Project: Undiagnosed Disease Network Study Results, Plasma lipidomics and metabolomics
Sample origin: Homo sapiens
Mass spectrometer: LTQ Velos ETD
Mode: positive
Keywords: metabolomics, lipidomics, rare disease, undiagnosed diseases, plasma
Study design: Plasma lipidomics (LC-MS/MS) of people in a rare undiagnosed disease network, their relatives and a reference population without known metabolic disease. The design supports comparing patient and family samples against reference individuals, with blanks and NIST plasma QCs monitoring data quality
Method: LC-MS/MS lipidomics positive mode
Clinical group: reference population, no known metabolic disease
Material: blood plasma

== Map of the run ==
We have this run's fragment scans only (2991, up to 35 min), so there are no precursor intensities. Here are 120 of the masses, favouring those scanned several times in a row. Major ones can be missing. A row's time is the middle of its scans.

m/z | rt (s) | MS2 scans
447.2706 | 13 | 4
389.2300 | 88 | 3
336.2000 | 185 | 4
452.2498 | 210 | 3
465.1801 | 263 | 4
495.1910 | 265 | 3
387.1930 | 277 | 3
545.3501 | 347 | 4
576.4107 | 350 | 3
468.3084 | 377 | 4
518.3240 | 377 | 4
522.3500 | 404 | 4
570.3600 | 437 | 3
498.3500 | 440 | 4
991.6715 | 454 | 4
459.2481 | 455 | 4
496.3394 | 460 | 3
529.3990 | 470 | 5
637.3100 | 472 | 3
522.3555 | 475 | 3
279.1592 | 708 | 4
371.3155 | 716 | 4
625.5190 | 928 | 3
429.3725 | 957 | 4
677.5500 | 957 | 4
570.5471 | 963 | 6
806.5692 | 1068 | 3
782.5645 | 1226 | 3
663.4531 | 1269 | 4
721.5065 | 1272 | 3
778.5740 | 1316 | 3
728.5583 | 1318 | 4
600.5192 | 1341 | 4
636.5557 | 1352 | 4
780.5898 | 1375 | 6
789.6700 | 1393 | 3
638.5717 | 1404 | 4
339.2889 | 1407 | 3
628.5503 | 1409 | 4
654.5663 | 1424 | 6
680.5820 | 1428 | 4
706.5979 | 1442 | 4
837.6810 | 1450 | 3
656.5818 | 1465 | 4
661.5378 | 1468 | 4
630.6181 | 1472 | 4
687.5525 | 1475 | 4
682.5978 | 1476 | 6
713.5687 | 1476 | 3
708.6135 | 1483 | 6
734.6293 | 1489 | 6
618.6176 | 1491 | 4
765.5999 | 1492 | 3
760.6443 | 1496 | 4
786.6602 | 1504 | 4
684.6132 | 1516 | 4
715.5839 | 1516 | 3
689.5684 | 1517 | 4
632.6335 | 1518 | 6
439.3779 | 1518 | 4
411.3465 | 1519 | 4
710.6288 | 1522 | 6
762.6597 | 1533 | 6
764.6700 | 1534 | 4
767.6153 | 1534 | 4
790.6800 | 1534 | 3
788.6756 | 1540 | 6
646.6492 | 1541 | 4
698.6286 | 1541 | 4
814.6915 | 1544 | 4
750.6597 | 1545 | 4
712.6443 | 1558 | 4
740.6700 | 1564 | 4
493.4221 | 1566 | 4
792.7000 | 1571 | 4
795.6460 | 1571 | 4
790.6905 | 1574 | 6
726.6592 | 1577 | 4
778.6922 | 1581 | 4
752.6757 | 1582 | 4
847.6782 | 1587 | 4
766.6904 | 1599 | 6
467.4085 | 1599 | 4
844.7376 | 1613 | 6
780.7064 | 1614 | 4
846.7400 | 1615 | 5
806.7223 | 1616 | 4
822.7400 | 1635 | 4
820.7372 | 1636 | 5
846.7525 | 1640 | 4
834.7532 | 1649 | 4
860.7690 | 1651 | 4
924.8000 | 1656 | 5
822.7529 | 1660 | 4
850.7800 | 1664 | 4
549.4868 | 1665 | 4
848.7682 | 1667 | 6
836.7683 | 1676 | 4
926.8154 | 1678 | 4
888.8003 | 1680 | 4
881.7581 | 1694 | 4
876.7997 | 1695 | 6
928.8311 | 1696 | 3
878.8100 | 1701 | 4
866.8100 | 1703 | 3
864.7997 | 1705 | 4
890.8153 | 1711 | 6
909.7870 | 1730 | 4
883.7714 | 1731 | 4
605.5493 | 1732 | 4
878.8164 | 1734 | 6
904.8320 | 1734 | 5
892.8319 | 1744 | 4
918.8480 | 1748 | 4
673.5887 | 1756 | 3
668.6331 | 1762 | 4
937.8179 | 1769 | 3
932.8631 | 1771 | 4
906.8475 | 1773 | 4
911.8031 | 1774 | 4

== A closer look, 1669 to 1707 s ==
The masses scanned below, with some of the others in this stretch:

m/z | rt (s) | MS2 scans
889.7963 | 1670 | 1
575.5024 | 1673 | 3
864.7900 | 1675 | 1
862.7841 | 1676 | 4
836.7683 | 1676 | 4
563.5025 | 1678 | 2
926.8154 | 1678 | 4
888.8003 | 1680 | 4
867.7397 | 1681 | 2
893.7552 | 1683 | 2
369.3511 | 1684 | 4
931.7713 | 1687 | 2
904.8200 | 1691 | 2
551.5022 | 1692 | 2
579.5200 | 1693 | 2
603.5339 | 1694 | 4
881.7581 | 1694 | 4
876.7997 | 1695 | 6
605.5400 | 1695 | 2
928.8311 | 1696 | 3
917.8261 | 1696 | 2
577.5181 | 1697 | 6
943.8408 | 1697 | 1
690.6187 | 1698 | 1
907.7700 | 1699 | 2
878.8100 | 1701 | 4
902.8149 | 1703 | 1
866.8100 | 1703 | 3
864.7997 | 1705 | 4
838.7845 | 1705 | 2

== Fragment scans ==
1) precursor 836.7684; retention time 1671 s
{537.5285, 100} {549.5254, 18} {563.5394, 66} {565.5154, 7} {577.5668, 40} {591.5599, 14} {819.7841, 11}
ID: Best ion formula, uncertain: C52H102NO6+.

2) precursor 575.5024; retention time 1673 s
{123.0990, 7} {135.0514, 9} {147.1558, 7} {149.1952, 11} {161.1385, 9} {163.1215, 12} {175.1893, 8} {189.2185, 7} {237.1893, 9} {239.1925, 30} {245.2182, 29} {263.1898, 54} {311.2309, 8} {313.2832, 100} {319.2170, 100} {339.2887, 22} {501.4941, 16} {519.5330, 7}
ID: The ion is C37H67O4+. A better scan would help confirm this. Much of the strong signal is not assigned to this ion.

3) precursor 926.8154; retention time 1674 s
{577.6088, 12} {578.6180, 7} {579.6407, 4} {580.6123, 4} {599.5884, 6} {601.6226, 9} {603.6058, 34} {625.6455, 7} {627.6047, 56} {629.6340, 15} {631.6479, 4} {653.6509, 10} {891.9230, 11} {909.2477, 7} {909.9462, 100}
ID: The ion is C59H108NO6+. A better scan would help confirm this.

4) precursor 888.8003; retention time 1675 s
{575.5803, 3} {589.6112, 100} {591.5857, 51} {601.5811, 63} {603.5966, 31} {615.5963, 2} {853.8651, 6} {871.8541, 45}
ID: Best ion formula, uncertain: C56H106NO6+. A better scan would help confirm this.

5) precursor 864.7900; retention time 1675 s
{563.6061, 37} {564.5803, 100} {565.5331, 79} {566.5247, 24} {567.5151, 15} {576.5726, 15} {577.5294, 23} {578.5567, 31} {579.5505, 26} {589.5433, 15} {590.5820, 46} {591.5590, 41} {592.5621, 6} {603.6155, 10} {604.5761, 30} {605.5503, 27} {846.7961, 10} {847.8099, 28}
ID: Best ion formula, uncertain: C54H104NO6+. The selected precursor is its M+2 isotope peak.

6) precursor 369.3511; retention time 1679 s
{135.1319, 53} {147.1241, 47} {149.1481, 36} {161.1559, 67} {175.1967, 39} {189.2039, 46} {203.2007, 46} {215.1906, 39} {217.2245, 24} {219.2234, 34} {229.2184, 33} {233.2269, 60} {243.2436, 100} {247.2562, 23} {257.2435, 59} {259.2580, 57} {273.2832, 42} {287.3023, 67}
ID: Best ion formula, uncertain: C27H45+. A better scan would help confirm this. Much of the strong signal is not assigned to this ion.

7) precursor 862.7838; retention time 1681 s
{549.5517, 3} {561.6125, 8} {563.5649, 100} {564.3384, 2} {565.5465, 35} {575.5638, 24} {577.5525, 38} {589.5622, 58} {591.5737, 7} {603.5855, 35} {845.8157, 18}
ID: The ion is C54H104NO6+. A better scan would help confirm this.

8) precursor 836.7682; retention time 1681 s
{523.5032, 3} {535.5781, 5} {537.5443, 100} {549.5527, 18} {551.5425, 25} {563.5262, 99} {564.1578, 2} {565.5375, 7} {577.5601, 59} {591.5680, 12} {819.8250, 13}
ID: The ion is C52H102NO6+. A better scan would help confirm this.

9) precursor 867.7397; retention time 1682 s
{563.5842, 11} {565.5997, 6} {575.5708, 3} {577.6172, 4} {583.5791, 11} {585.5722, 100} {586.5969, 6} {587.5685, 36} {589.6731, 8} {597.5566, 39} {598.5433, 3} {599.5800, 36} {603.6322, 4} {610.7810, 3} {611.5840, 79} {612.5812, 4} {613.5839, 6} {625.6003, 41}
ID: The ion is C54H100NaO6+. A better scan would help confirm this.

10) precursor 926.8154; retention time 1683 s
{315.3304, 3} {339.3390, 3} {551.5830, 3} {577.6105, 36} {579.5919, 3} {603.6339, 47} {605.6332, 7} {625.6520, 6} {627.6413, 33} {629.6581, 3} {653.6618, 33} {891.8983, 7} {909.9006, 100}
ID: Best ion formula, uncertain: C59H108NO6+.

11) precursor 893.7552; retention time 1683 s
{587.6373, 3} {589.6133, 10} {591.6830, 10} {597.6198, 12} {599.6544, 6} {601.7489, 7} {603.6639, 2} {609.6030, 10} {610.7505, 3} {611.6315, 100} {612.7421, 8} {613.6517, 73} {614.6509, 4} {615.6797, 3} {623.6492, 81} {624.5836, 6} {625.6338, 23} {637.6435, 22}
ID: Likely formula C56H102O6 ([M+Na]+, ion C56H102NaO6+). A better scan would help confirm this.
Annotated peaks: 591.6830 C42H87+ | 597.6198 C39H81O3+ | 611.6315 C40H83O3+

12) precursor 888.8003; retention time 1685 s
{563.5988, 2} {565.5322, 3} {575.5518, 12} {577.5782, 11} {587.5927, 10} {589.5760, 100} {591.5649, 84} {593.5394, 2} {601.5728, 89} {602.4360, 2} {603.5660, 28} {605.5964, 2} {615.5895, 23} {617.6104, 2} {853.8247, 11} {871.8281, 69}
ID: Appears at about the same time as scan 11, and together they fit one molecule, C56H102O6, as [M+Na]+ there and [M+NH4]+ here. The ion is then C56H106NO6+.

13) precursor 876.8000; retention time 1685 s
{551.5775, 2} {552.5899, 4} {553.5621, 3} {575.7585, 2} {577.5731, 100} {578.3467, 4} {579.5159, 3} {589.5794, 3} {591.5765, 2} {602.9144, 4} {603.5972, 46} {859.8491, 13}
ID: The ion is C55H106NO6+. A better scan would help confirm this.

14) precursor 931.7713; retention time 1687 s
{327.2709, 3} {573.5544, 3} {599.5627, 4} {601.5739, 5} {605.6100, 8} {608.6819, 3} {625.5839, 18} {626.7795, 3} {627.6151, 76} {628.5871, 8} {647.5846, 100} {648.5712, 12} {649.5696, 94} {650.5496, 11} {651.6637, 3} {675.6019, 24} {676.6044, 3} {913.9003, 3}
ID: The ion is C59H104NaO6+. A better scan would help confirm this.

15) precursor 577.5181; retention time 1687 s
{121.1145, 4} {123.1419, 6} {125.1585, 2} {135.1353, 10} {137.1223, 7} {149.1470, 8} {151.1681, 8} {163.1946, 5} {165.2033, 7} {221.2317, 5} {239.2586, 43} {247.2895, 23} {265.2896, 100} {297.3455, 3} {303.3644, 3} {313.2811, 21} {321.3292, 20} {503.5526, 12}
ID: Best ion formula, uncertain: C37H69O4+.

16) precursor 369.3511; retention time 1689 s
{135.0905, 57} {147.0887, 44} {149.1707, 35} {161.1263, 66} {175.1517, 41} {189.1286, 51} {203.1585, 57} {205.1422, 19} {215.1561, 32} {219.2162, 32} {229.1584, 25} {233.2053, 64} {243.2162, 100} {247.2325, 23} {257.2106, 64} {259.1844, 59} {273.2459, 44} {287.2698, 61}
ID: Best ion formula, uncertain: C27H45+. A better scan would help confirm this. Much of the strong signal is not assigned to this ion.

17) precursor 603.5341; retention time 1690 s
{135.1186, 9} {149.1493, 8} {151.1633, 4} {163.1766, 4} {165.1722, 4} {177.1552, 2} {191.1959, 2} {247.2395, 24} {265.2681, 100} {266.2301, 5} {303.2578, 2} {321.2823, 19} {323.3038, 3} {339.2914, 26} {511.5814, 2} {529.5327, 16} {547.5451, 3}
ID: Best ion formula, uncertain: C39H71O4+. Much of the strong signal is not assigned to this ion.

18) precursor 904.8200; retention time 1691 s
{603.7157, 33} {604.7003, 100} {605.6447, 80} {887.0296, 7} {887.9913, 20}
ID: Best ion formula, uncertain: C57H108NO6+. The selected precursor is its M+2 isotope peak.

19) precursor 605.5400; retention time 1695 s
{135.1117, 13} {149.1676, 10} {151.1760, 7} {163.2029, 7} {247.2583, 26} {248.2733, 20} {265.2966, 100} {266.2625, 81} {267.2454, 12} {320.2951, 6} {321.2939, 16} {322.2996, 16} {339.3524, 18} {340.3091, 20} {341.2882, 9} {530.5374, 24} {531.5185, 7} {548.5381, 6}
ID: Best ion formula, uncertain: C39H71O4+. The selected precursor is its M+2 isotope peak.

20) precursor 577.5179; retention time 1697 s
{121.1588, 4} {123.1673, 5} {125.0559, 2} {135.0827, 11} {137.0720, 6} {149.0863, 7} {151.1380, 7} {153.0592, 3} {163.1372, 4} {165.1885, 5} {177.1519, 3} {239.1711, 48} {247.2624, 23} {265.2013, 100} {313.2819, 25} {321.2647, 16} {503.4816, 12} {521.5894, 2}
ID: The ion is C37H69O4+. A better scan would help confirm this. Much of the strong signal is not assigned to this ion.

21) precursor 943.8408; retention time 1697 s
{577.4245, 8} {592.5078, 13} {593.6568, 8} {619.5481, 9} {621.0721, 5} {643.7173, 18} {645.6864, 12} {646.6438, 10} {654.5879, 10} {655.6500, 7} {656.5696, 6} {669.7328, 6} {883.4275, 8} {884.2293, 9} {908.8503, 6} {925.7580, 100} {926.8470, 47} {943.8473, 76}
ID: Best ion formula, uncertain: C59H111N2O6+. Another ion of the same compound would help confirm this.

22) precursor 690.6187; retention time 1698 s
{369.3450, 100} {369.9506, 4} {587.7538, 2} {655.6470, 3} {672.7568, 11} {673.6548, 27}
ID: Best ion formula, uncertain: C47H80NO2+. Much of the strong signal is not assigned to this ion.

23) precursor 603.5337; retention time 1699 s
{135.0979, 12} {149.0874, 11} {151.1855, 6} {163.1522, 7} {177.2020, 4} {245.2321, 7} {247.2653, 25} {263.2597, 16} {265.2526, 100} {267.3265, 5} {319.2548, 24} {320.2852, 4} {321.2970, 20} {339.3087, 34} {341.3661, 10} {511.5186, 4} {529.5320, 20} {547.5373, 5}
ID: Best ion formula, uncertain: C39H71O4+.

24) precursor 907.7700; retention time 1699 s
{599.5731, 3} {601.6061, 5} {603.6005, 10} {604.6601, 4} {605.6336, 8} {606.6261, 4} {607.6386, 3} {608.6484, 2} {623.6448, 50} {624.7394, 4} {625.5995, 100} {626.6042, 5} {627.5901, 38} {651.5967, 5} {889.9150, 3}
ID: The ion is C57H104NaO6+. A better scan would help confirm this.

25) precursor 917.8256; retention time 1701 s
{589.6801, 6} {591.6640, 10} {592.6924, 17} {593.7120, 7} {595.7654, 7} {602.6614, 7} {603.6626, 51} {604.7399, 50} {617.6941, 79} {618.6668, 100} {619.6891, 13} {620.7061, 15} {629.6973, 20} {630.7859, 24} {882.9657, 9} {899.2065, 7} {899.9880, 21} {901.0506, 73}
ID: Best ion formula, uncertain: C57H109N2O6+. Another ion of the same compound would help confirm this.

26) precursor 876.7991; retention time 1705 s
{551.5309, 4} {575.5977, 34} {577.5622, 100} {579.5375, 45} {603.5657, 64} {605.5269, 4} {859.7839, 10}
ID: The ion is C55H106NO6+. A better scan would help confirm this.

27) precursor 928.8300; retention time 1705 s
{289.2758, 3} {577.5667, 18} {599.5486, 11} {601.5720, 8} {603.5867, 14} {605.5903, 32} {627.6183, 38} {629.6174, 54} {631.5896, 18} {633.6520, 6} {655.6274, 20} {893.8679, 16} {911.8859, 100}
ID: The ion is C59H110NO6+.

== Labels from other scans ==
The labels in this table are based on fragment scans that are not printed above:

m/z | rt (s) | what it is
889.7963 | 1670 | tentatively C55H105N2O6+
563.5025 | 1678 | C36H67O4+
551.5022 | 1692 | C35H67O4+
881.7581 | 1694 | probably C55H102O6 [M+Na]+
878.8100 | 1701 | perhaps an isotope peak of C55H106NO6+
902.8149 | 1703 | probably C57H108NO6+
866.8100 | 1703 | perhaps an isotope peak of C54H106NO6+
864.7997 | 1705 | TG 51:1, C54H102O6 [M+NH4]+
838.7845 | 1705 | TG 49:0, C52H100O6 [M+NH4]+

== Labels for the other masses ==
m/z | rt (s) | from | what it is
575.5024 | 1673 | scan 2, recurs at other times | probably C37H67O4+ (the spectrum may be mixed) (perhaps background, or a peak's tail)
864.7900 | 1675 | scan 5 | perhaps an isotope peak of C54H104NO6+
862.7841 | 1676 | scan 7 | probably C54H104NO6+
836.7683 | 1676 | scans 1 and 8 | tentatively C52H102NO6+
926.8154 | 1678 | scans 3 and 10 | probably C59H108NO6+
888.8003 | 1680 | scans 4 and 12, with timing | probably [M+NH4]+ of the molecule that gives 893.7552 (C56H102O6)
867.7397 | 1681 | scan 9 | probably C54H100NaO6+
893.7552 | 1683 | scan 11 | probably C56H102O6 [M+Na]+
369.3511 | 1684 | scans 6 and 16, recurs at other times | tentatively C27H45+ (the spectrum may be mixed) (perhaps background, or a peak's tail)
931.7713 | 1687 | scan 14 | probably C59H104NaO6+
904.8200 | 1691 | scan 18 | perhaps an isotope peak of C57H108NO6+
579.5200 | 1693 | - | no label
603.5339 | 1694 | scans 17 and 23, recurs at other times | tentatively C39H71O4+ (the spectrum may be mixed) (perhaps background, or a peak's tail)
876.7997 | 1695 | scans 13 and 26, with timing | probably [M+NH4]+ of the molecule that gives 881.7581 (C55H102O6)
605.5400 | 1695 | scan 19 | perhaps an isotope peak of C39H71O4+
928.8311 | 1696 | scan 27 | probably C59H110NO6+
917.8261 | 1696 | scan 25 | tentatively C57H109N2O6+
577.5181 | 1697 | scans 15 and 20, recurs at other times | tentatively C37H69O4+ (perhaps background, or a peak's tail)
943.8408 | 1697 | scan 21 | tentatively C59H111N2O6+
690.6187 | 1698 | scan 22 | tentatively C47H80NO2+ (the spectrum may be mixed)
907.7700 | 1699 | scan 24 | probably C57H104NaO6+

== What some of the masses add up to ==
- At 1683 s, 2 masses probably come from one molecule, C56H102O6: 893.7552 [M+Na]+ and 888.8003 [M+NH4]+.
- At 1694 s, 2 masses probably come from one molecule, C55H102O6: 881.7581 [M+Na]+ and 876.7997 [M+NH4]+.